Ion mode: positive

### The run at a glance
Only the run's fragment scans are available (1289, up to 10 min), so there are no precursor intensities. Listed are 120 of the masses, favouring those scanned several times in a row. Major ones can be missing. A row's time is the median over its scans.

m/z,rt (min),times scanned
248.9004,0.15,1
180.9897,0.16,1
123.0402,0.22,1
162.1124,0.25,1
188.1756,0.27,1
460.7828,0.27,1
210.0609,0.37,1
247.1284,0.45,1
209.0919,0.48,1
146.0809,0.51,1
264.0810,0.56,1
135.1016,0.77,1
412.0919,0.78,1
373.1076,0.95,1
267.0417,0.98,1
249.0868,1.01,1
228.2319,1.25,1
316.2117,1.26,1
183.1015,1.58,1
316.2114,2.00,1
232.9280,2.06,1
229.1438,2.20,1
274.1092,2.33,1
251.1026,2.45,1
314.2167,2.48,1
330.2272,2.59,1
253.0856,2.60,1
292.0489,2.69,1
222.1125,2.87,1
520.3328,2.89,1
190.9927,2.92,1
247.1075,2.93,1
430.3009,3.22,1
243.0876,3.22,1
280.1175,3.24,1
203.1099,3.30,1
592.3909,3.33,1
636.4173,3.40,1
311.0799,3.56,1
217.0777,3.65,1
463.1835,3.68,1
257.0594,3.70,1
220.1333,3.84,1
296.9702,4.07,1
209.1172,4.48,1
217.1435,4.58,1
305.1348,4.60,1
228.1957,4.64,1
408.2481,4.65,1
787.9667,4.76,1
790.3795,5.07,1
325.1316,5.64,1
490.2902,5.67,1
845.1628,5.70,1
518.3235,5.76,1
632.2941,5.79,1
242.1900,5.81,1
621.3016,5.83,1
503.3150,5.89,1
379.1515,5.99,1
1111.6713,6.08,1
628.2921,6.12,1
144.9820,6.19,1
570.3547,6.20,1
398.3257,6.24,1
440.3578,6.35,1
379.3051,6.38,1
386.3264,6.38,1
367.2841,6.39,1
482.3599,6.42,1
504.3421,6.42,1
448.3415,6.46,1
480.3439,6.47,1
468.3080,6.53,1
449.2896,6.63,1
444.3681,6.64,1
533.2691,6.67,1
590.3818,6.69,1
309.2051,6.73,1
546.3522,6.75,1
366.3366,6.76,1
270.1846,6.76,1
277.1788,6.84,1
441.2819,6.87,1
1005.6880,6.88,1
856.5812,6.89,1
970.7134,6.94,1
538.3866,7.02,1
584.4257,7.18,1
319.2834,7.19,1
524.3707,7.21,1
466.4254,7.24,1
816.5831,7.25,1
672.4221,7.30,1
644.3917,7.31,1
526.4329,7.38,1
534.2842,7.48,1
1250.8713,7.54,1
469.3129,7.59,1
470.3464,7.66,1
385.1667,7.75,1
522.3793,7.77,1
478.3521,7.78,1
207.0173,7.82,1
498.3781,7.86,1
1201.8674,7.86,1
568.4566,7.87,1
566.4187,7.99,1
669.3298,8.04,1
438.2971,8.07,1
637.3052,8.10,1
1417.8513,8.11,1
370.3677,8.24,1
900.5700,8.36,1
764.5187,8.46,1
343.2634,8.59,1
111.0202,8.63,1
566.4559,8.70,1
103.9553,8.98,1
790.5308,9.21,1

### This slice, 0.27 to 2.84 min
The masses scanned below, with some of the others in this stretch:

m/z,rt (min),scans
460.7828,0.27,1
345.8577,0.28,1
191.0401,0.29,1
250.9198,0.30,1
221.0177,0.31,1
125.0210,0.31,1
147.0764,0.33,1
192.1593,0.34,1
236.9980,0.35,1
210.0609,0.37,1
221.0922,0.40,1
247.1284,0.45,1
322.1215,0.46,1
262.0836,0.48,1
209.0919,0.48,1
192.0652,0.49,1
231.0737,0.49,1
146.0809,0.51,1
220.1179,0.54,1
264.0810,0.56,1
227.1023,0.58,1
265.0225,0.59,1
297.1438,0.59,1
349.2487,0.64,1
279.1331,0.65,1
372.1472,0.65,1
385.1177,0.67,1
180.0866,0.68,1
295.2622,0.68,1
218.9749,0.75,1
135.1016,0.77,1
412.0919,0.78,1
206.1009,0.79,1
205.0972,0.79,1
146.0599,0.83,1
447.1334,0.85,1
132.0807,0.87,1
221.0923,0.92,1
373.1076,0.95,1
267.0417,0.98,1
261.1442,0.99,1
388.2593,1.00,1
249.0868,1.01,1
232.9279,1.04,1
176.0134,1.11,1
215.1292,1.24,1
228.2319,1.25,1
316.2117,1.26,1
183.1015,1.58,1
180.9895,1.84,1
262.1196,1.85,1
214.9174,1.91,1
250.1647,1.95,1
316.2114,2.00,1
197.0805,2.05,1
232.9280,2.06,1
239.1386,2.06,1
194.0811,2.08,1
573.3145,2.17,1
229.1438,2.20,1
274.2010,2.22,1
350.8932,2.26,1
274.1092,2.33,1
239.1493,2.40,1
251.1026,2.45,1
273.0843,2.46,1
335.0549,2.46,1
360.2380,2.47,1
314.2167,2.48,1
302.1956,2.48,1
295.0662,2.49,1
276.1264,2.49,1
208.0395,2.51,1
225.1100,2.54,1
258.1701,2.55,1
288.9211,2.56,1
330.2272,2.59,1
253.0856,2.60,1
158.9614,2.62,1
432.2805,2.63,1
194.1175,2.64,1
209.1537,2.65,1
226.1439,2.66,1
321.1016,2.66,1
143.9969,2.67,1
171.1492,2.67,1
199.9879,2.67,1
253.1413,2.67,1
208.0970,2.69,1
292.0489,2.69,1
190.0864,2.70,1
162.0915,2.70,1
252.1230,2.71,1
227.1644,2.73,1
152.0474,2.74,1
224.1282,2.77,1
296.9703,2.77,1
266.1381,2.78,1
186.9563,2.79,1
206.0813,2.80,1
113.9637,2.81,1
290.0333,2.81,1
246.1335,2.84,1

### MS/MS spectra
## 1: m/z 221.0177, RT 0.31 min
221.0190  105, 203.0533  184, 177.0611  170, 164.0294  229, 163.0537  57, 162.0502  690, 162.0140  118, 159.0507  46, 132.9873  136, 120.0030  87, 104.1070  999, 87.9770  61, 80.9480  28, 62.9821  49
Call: Ion formula probably C5H11NaO6P+. May be an in-source fragment. Some main peaks are unassigned, so the spectrum may be mixed.

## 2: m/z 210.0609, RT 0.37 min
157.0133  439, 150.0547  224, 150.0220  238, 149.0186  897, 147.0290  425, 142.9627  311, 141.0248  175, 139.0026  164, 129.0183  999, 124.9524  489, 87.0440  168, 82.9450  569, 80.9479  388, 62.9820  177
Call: [M+NH4]+ of C6H8O7; best candidate, uncertain: Citric acid, O=C(O)CC(O)(CC(=O)O)C(=O)O. Some main peaks are unassigned, so the spectrum may be mixed.

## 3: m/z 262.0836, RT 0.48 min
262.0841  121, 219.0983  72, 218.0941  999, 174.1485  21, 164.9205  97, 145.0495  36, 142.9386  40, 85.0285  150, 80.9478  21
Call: Neutral losses: CO2 to 218.0941. By mass alone: 85.0285 C4H5O2+. Formula: undetermined. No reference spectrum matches.

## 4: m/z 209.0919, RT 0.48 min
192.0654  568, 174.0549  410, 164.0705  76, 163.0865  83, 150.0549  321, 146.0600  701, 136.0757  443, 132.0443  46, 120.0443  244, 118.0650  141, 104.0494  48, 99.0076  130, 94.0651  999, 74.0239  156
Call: [M+H]+, C10H12N2O3, Nc1ccccc1C(=O)CC(N)C(=O)O, Kynurenine [level 2] Regioisomers cannot be ruled out by MS2. (Organooxygen compounds).
Annotated peaks:
  192.0654: C10H10NO3+ (loss of NH3)
  174.0549: C10H8NO2+ (loss of H2O + NH3)
  164.0705: C9H10NO2+ (loss of CH3NO)
  163.0865: C9H11N2O+ (loss of CH2O2)
  150.0549: C8H8NO2+ (loss of C2H5NO)
  146.0600: C9H8NO+ (loss of CH5NO2)
  136.0757: C8H10NO+ (loss of C2H3NO2)
  132.0443: C8H6NO+ (loss of C2H7NO2)
  120.0443: C7H6NO+ (loss of C3H7NO2)
  118.0650: C8H8N+ (loss of C2H5NO3)
  104.0494: C7H6N+
  99.0076: C4H3O3+
  94.0651: C6H8N+
  74.0239: C2H4NO2+

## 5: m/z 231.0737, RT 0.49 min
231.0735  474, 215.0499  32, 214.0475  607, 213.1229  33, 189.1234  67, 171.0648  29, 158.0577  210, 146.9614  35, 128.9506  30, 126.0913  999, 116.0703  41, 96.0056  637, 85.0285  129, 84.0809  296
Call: Appears at about the same time as scan 4, and the two masses fit one molecule, C10H12N2O3, as [M+H]+ there and [M+Na]+ here. [M+Na]+ of C10H12N2O3, probably Kynurenine, Nc1ccccc1C(=O)CC(N)C(=O)O. Confidence 0.84. Likely class: Organooxygen compounds.
Structure candidates for C10H12N2O3 [M+Na]+, most likely first:
  Kynurenine, Nc1ccccc1C(=O)CC(N)C(=O)O: 84%
  something else: 16%
Annotated peaks:
  231.0735: precursor
  214.0475: C10H9NNaO3+ (loss of NH3)
  158.0577: C8H9NNaO+ (loss of C2H3NO2)
  126.0913: C7H12NO+
  116.0703: C5H10NO2+
  96.0056: C2H3NNaO2+
  85.0285: C4H5O2+
  84.0809: C5H10N+

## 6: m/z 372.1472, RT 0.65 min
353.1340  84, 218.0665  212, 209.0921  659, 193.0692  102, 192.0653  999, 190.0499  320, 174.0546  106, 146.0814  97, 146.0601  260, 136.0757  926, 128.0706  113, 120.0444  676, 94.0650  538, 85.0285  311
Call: Ion C16H23N2O8+, likely [M+H]+ of C16H22N2O8; structure open. What was isolated is the M+1 isotope of that ion. Confidence 0.76.

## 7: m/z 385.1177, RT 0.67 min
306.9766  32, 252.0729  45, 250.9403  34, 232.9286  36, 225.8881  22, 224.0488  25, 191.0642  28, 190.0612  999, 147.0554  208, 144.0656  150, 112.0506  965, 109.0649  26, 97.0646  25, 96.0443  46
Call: Candidate ion formulas, none certain: C15H21N4O6S+ 0.54. If right, neutral C15H20N4O6S, [M+H]+. Under C15H21N4O6S+: fragment formulas: 190.0612 C9H8N3O2+, 147.0554 C8H7N2O+, 144.0656 C6H10NO3+, 112.0506 C4H6N3O+, 96.0443 C5H6NO+. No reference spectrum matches.

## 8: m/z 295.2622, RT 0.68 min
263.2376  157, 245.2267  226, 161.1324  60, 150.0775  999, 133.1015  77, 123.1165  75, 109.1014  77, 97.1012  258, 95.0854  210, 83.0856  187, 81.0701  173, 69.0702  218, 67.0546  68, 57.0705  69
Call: Ion formula probably C19H35O2+. Confidence 0.64.
Annotated peaks:
  263.2376: C18H31O+ (loss of CH4O)
  245.2267: C18H29+
  161.1324: C12H17+
  133.1015: C10H13+
  123.1165: C9H15+
  109.1014: C8H13+
  97.1012: C7H13+
  95.0854: C7H11+
  83.0856: C6H11+
  81.0701: C6H9+
  69.0702: C5H9+
  67.0546: C5H7+
  57.0705: C4H9+

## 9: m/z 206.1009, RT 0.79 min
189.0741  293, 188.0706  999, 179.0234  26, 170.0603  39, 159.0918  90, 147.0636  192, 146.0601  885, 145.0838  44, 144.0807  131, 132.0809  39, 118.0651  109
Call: [M+H]+ of C11H12N2O2, probably Tryptophan, NC(Cc1c[nH]c2ccccc12)C(=O)O. Confidence 0.75. Likely class: Indoles and derivatives. What was isolated is the M+1 isotope of that ion.

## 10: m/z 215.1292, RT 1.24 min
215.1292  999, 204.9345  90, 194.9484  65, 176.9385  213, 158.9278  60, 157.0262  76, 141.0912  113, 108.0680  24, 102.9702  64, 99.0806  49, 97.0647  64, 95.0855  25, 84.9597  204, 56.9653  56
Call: By mass alone: 141.0912 C8H13O2+, 99.0806 C6H11O+, 97.0647 C6H9O+, 95.0855 C7H11+. Formula: undetermined. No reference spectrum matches.

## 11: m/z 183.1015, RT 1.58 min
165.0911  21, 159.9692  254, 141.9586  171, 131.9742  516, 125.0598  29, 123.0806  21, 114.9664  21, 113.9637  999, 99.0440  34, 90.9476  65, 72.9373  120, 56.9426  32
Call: Likely inorganic or metal-containing ion. Confidence 0.80.

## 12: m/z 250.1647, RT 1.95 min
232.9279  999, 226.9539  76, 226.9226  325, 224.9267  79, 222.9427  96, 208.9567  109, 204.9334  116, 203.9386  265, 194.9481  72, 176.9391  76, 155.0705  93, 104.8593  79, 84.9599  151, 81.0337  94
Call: Ion formula probably C11H24NO5+. This ion alone may not settle the call. Some main peaks are unassigned, so the spectrum may be mixed.

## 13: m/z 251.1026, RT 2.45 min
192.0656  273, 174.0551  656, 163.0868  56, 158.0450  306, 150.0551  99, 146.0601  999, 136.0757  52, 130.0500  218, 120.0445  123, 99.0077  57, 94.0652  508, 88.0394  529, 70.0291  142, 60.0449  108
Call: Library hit: CC(=O)NC(CC(=O)c1ccccc1N)C(=O)O; C12H14N2O4; [M+H]+.
Annotated peaks:
  192.0656: C10H10NO3+ (loss of C2H5NO)
  174.0551: C10H8NO2+ (loss of C2H7NO2)
  163.0868: C9H11N2O+ (loss of C3H4O3)
  158.0450: C6H8NO4+ (loss of C6H7N)
  150.0551: C8H8NO2+
  146.0601: C9H8NO+
  136.0757: C8H10NO+
  130.0500: C5H8NO3+
  120.0445: C7H6NO+
  99.0077: C4H3O3+
  94.0652: C6H8N+
  88.0394: C3H6NO2+
  70.0291: C3H4NO+
  60.0449: C2H6NO+

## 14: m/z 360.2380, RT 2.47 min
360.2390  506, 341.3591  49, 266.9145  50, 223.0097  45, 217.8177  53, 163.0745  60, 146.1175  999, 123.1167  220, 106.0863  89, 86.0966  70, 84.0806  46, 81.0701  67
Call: Ion formula probably C18H34NO6+. This ion alone may not settle the call. Confidence 0.62.
Annotated peaks:
  360.2390: precursor
  163.0745: C10H11O2+
  146.1175: C7H16NO2+
  123.1167: C9H15+
  106.0863: C4H12NO2+
  86.0966: C5H12N+
  84.0806: C5H10N+
  81.0701: C6H9+

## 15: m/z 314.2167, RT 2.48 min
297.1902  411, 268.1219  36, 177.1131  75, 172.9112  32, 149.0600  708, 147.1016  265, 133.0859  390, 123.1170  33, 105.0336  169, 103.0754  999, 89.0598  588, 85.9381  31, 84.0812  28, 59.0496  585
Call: [M+NH4]+ of C13H28O7, probably hexaethylene glycol monomethyl ether, COCCOCCOCCOCCOCCOCCO. Confidence 0.73. Likely class: Organooxygen compounds.
Structure candidates for C13H28O7 [M+NH4]+, most likely first:
  hexaethylene glycol monomethyl ether, COCCOCCOCCOCCOCCOCCO: 73%
  something else: 27%
Annotated peaks:
  297.1902: C13H29O7+ (loss of NH3)
  149.0600: C9H9O2+
  147.1016: C7H15O3+
  133.0859: C6H13O3+
  105.0336: C7H5O+
  103.0754: C5H11O2+
  89.0598: C4H9O2+
  59.0496: C3H7O+

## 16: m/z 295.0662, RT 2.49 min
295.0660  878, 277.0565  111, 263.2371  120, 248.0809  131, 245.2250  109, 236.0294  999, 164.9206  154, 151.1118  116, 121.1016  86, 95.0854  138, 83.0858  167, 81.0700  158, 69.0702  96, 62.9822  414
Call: Elutes with scan 13, and the two masses fit one molecule, C12H14N2O4, as [M+H]+ there and [M+2Na-H]+ here. From this scan alone: Neutral losses: H2O to 277.0565. By mass alone: 83.0858 C6H11+, 81.0700 C6H9+, 69.0702 C5H9+. Formula: undetermined. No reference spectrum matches.

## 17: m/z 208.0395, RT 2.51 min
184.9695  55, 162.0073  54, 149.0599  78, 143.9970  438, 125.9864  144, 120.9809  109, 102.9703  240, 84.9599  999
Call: Probably not a sample metabolite as such: calcium adduct ion, CaC7H10N3O2+. Confidence 0.80.

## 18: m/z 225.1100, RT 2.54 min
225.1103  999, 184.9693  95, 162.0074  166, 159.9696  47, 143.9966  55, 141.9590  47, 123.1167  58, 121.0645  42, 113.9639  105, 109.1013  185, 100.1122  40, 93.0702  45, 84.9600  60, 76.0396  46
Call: By mass alone: 123.1167 C9H15+, 109.1013 C8H13+, 76.0396 C2H6NO2+. Formula: undetermined. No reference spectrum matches.

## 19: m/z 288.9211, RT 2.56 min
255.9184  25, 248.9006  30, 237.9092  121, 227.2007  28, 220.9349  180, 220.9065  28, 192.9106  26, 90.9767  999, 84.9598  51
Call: Likely inorganic or metal-containing ion. Confidence 0.80.

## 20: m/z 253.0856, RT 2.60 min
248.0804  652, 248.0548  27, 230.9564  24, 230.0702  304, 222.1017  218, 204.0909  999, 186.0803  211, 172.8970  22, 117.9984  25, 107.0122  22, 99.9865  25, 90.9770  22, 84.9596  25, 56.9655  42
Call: Probably not a sample metabolite as such: calcium adduct ion, CaC10H17N2O3+. Confidence 0.69.

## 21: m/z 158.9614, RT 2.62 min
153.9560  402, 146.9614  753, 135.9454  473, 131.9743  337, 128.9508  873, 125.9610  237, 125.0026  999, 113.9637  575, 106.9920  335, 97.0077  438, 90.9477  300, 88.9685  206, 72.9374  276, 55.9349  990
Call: Likely salt cluster ion. Confidence 0.80.

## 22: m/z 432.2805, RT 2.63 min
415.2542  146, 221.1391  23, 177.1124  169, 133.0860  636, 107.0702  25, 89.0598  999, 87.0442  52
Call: [M+NH4]+ of C18H38O10, probably Nonaethylene glycol, OCCOCCOCCOCCOCCOCCOCCOCCOCCO. Confidence 0.71. Likely class: Organooxygen compounds.
Structure candidates for C18H38O10 [M+NH4]+, most likely first:
  Nonaethylene glycol, OCCOCCOCCOCCOCCOCCOCCOCCOCCO: 71%
  something else: 29%
Annotated peaks:
  415.2542: C18H39O10+ (loss of NH3)
  177.1124: C8H17O4+
  133.0860: C6H13O3+
  89.0598: C4H9O2+
  87.0442: C4H7O2+

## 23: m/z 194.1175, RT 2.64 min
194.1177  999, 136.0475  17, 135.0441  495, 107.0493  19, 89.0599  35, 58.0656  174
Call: [M]+ of C11H16NO2; best candidate, uncertain: (4-carboxyphenyl)methyl-trimethylazanium, C[N+](C)(C)Cc1ccc(C(=O)O)cc1. Confidence 0.58.
Structure candidates for C11H16NO2 [M]+, most likely first:
  (4-carboxyphenyl)methyl-trimethylazanium, C[N+](C)(C)Cc1ccc(C(=O)O)cc1: 58%
  (3-carboxyphenyl)methyl-trimethylazanium, C[N+](C)(C)Cc1cccc(C(=O)O)c1: 6%
  something else: 36%
Annotated peaks:
  194.1177: precursor
  135.0441: C8H7O2+ (loss of C3H9N)
  58.0656: C3H8N+

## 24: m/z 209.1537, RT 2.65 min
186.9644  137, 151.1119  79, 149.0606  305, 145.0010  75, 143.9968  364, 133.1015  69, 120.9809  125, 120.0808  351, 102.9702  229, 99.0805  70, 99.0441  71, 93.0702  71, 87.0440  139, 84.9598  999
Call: By mass alone: 151.1119 C10H15O+, 133.1015 C10H13+, 99.0805 C6H11O+, 99.0441 C5H7O2+, 93.0702 C7H9+, 87.0440 C4H7O2+. Formula: undetermined. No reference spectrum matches.

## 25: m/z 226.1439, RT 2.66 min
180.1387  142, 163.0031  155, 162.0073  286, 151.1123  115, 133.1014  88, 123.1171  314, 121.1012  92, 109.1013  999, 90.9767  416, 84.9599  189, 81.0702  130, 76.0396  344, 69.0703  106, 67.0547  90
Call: Ion C12H20NO3+, likely [M+H]+ of C12H19NO3; structure open. Confidence 0.72. Likely class: Carboxylic acids and derivatives.
Annotated peaks:
  180.1387: C11H18NO+ (loss of CH2O2)
  151.1123: C10H15O+ (loss of C2H5NO2)
  133.1014: C10H13+ (loss of C2H7NO3)
  123.1171: C9H15+
  121.1012: C9H13+
  109.1013: C8H13+
  81.0702: C6H9+
  76.0396: C2H6NO2+
  69.0703: C5H9+
  67.0547: C5H7+

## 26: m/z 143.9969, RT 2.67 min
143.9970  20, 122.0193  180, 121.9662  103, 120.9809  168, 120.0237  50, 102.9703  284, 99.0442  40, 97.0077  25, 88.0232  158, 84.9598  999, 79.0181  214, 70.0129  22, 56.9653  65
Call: Likely inorganic or metal-containing ion. A better scan would help confirm this. Confidence 0.78.

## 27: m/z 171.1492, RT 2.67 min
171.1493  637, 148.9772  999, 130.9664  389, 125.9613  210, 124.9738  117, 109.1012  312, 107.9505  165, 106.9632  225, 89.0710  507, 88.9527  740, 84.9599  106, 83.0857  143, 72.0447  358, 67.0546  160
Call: Ion C9H19N2O+, likely [M+H]+ of C9H18N2O; structure open. Some main peaks are unassigned, so the spectrum may be mixed.

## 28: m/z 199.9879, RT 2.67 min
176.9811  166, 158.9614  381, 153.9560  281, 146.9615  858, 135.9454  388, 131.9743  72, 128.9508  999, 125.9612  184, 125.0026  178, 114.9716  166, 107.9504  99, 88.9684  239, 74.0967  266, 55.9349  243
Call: Likely inorganic or metal-containing ion. Confidence 0.80.

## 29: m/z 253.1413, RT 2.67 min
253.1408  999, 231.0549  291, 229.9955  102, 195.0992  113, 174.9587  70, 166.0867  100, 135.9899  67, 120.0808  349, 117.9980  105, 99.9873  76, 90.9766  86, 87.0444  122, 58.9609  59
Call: By mass alone: 120.0808 C8H10N+, 87.0444 C4H7O2+. Formula: undetermined. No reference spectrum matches.

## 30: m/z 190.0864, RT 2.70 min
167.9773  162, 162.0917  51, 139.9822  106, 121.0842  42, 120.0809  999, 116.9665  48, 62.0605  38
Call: [M+H-H2O]+ of C11H13NO3; best candidate, uncertain: N-acetylphenylalanine, CC(=O)NC(Cc1ccccc1)C(=O)O. Confidence 0.60. Likely class: Carboxylic acids and derivatives.
Structure candidates, most likely first:
  N-acetylphenylalanine, CC(=O)NC(Cc1ccccc1)C(=O)O as [M+H-H2O]+: 60%
  4-benzyl-2-methyl-4H-1,3-oxazol-5-one, CC1=NC(Cc2ccccc2)C(=O)O1 as [M+H]+: 7%
  something else: 33%
Annotated peaks:
  162.0917: C10H12NO+ (loss of CO)
  120.0809: C8H10N+ (loss of C3H2O2)

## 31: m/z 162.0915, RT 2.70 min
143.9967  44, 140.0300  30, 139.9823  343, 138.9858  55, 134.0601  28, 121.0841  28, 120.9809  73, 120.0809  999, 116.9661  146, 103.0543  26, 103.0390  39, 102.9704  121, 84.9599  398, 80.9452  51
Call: Ion formula probably C10H12NO+. May be an in-source fragment.

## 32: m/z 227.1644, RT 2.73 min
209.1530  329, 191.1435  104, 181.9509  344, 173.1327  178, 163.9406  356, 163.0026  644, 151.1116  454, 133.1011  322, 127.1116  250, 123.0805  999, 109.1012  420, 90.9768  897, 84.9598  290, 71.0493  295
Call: Ion C13H23O3+, likely [M+H]+ of C13H22O3; structure open. A better scan would help confirm this. Confidence 0.92.
Annotated peaks:
  209.1530: C13H21O2+ (loss of H2O)
  191.1435: C13H19O+ (loss of 2 H2O)
  173.1327: C13H17+ (loss of 3 H2O)
  151.1116: C10H15O+ (loss of C3H8O2)
  133.1011: C10H13+
  127.1116: C8H15O+
  123.0805: C8H11O+
  109.1012: C8H13+
  71.0493: C4H7O+

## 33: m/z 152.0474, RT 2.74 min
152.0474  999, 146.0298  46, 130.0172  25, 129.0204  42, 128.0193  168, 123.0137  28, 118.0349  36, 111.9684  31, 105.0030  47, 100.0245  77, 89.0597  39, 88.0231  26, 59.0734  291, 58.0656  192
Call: Ion formula probably C6H11KNO+. This ion alone may not settle the call.

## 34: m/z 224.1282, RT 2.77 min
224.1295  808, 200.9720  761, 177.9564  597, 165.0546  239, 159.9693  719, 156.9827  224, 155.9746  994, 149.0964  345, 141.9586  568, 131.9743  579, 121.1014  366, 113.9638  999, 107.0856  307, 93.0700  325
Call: Ion formula probably C12H18NO3+. The call may need more than this one scan. Some main peaks are unassigned, so the spectrum may be mixed.

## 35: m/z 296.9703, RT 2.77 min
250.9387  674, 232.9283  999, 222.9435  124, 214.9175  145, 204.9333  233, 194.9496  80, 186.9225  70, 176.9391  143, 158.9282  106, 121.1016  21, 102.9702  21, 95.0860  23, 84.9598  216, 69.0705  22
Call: Likely inorganic or metal-containing ion. Confidence 0.80.

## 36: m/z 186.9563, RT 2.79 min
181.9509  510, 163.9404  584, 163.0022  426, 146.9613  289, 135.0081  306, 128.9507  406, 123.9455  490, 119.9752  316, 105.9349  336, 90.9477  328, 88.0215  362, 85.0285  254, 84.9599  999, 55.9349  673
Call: Likely inorganic or metal-containing ion. Confidence 0.80.

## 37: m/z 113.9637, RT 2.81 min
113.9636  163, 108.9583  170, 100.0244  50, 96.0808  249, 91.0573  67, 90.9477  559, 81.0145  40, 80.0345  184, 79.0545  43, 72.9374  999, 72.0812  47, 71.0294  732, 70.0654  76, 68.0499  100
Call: Probably not a sample metabolite as such: iron adduct ion, FeC2H4NO+. Confidence 0.97.

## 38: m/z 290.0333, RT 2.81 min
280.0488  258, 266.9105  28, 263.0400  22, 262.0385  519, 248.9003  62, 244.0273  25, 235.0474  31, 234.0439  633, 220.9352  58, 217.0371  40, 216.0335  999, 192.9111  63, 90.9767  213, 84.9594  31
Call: Probably not a sample metabolite as such: calcium adduct ion, CaC12H12NO5+. Confidence 0.55.

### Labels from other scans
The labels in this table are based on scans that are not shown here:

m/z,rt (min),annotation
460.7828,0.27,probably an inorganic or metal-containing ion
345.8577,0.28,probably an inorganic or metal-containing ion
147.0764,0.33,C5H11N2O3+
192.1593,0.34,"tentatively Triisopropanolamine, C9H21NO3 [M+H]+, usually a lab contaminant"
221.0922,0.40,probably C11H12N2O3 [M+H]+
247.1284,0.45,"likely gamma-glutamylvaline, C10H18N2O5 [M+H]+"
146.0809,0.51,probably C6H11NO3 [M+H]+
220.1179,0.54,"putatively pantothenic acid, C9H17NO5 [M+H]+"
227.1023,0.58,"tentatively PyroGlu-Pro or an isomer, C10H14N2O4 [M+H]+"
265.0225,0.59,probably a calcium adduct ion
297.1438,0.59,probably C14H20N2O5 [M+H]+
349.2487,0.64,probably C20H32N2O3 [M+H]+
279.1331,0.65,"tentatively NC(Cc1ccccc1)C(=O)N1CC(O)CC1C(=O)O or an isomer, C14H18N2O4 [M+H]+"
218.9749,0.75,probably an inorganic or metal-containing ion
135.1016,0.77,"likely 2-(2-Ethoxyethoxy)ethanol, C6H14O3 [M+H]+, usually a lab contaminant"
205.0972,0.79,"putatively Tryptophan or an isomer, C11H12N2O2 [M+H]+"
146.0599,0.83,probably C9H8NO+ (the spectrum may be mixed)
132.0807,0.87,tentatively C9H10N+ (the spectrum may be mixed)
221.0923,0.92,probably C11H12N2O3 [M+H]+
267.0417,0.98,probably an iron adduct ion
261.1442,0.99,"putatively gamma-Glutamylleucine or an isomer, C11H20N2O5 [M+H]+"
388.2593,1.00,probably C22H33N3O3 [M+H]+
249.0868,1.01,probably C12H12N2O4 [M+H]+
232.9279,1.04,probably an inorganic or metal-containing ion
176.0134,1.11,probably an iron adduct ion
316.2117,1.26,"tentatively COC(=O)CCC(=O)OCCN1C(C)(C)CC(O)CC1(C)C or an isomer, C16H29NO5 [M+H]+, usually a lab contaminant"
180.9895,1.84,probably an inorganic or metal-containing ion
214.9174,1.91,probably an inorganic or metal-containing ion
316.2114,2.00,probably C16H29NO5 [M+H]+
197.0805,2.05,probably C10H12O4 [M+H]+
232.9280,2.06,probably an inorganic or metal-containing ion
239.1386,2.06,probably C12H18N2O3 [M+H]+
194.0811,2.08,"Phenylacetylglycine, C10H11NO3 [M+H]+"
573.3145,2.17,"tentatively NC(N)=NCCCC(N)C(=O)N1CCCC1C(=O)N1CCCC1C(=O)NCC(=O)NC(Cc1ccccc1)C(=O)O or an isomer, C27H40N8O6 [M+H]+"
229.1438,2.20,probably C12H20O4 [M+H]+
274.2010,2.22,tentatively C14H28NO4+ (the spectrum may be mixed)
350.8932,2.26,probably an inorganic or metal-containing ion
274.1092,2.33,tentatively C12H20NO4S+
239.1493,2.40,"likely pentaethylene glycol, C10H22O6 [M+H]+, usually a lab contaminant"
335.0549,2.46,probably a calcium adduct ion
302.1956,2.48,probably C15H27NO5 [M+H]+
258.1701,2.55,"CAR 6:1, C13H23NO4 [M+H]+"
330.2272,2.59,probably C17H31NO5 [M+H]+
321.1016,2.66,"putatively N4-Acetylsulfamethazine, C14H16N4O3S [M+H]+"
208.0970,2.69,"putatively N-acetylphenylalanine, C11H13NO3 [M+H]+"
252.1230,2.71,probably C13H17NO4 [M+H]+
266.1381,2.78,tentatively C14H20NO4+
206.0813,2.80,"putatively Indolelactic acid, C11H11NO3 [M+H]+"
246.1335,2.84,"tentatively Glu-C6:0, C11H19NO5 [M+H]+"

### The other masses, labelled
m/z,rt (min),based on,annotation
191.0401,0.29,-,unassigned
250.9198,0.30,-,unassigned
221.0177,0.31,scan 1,tentatively C5H11NaO6P+ (the spectrum may be mixed)
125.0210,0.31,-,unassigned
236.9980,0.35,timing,probably [M+2Na-H]+ of the molecule that gives 210.0609 (tentatively Citric acid)
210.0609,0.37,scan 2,"tentatively Citric acid, C6H8O7 [M+NH4]+ (the spectrum may be mixed)"
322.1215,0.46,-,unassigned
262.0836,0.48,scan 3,unassigned
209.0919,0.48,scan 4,"putatively Kynurenine, C10H12N2O3 [M+H]+"
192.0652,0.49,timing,probably [M+H-NH3]+ of the molecule that gives 209.0919 (putatively Kynurenine)
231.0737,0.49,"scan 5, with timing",probably [M+Na]+ of the molecule that gives 209.0919 (putatively Kynurenine)
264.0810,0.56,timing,probably [M+2Na-H]+ of the molecule that gives 220.1179 (putatively pantothenic acid)
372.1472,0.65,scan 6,perhaps an isotope peak of C16H23N2O8+
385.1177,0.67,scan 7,unassigned
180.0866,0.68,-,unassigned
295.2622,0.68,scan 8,tentatively C19H35O2+
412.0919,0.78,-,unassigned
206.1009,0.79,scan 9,perhaps an isotope peak of C11H13N2O2+
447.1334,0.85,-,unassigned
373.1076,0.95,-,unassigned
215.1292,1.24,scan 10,unassigned
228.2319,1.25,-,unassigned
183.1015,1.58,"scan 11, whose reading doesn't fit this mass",unassigned
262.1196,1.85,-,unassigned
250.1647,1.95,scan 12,tentatively C11H24NO5+ (the spectrum may be mixed)
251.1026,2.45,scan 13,"putatively CC(=O)NC(CC(=O)c1ccccc1N)C(=O)O, C12H14N2O4 [M+H]+"
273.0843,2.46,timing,probably [M+Na]+ of the molecule that gives 251.1026 (putatively CC(=O)NC(CC(=O)c1ccccc1N)C(=O)O)
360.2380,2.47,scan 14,tentatively C18H34NO6+
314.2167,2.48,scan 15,"likely hexaethylene glycol monomethyl ether, C13H28O7 [M+NH4]+, usually a lab contaminant"
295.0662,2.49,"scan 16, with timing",probably [M+2Na-H]+ of the molecule that gives 251.1026 (putatively CC(=O)NC(CC(=O)c1ccccc1N)C(=O)O)
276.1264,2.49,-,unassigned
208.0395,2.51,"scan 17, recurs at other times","probably a calcium adduct ion (perhaps background, or a peak's tail)"
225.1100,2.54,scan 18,unassigned
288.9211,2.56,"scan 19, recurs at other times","probably an inorganic or metal-containing ion (perhaps background, or a peak's tail)"
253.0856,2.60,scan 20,probably a calcium adduct ion
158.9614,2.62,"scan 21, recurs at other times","probably a salt cluster ion (perhaps background, or a peak's tail)"
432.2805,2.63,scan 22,"likely Nonaethylene glycol, C18H38O10 [M+NH4]+, usually a lab contaminant"
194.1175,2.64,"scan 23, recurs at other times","tentatively (4-carboxyphenyl)methyl-trimethylazanium, C11H16NO2 [M]+, usually a lab contaminant (perhaps background, or a peak's tail)"
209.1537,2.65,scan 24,unassigned
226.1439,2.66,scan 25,probably C12H19NO3 [M+H]+
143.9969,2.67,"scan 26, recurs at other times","probably an inorganic or metal-containing ion (perhaps background, or a peak's tail)"
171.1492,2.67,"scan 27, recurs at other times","probably C9H18N2O [M+H]+ (the spectrum may be mixed) (perhaps background, or a peak's tail)"
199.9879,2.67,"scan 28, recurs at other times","probably an inorganic or metal-containing ion (perhaps background, or a peak's tail)"
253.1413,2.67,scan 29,unassigned
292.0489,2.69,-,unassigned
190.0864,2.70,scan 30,"tentatively N-acetylphenylalanine, C11H13NO3 [M+H-H2O]+"
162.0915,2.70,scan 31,tentatively C10H12NO+
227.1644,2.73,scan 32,probably C13H22O3 [M+H]+
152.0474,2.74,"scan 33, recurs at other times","tentatively C6H11KNO+ (perhaps background, or a peak's tail)"
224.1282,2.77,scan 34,tentatively C12H18NO3+ (the spectrum may be mixed)
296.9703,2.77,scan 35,probably an inorganic or metal-containing ion
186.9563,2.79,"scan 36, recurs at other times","probably an inorganic or metal-containing ion (perhaps background, or a peak's tail)"
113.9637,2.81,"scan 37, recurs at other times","probably an iron adduct ion (perhaps background, or a peak's tail)"
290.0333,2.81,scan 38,probably a calcium adduct ion

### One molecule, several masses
- At 0.37 min, 2 masses probably come from one molecule, tentatively Citric acid (C6H8O7): 210.0609 [M+NH4]+ and 236.9980 [M+2Na-H]+.
- At 0.48 min, 3 masses probably come from one molecule, putatively Kynurenine (C10H12N2O3): 209.0919 [M+H]+, 231.0737 [M+Na]+ and 192.0652 [M+H-NH3]+.
- At 0.54 min, 2 masses probably come from one molecule, putatively pantothenic acid (C9H17NO5): 220.1179 [M+H]+ and 264.0810 [M+2Na-H]+.
- At 2.45 min, 3 masses probably come from one molecule, putatively CC(=O)NC(CC(=O)c1ccccc1N)C(=O)O (C12H14N2O4): 251.1026 [M+H]+, 273.0843 [M+Na]+ and 295.0662 [M+2Na-H]+.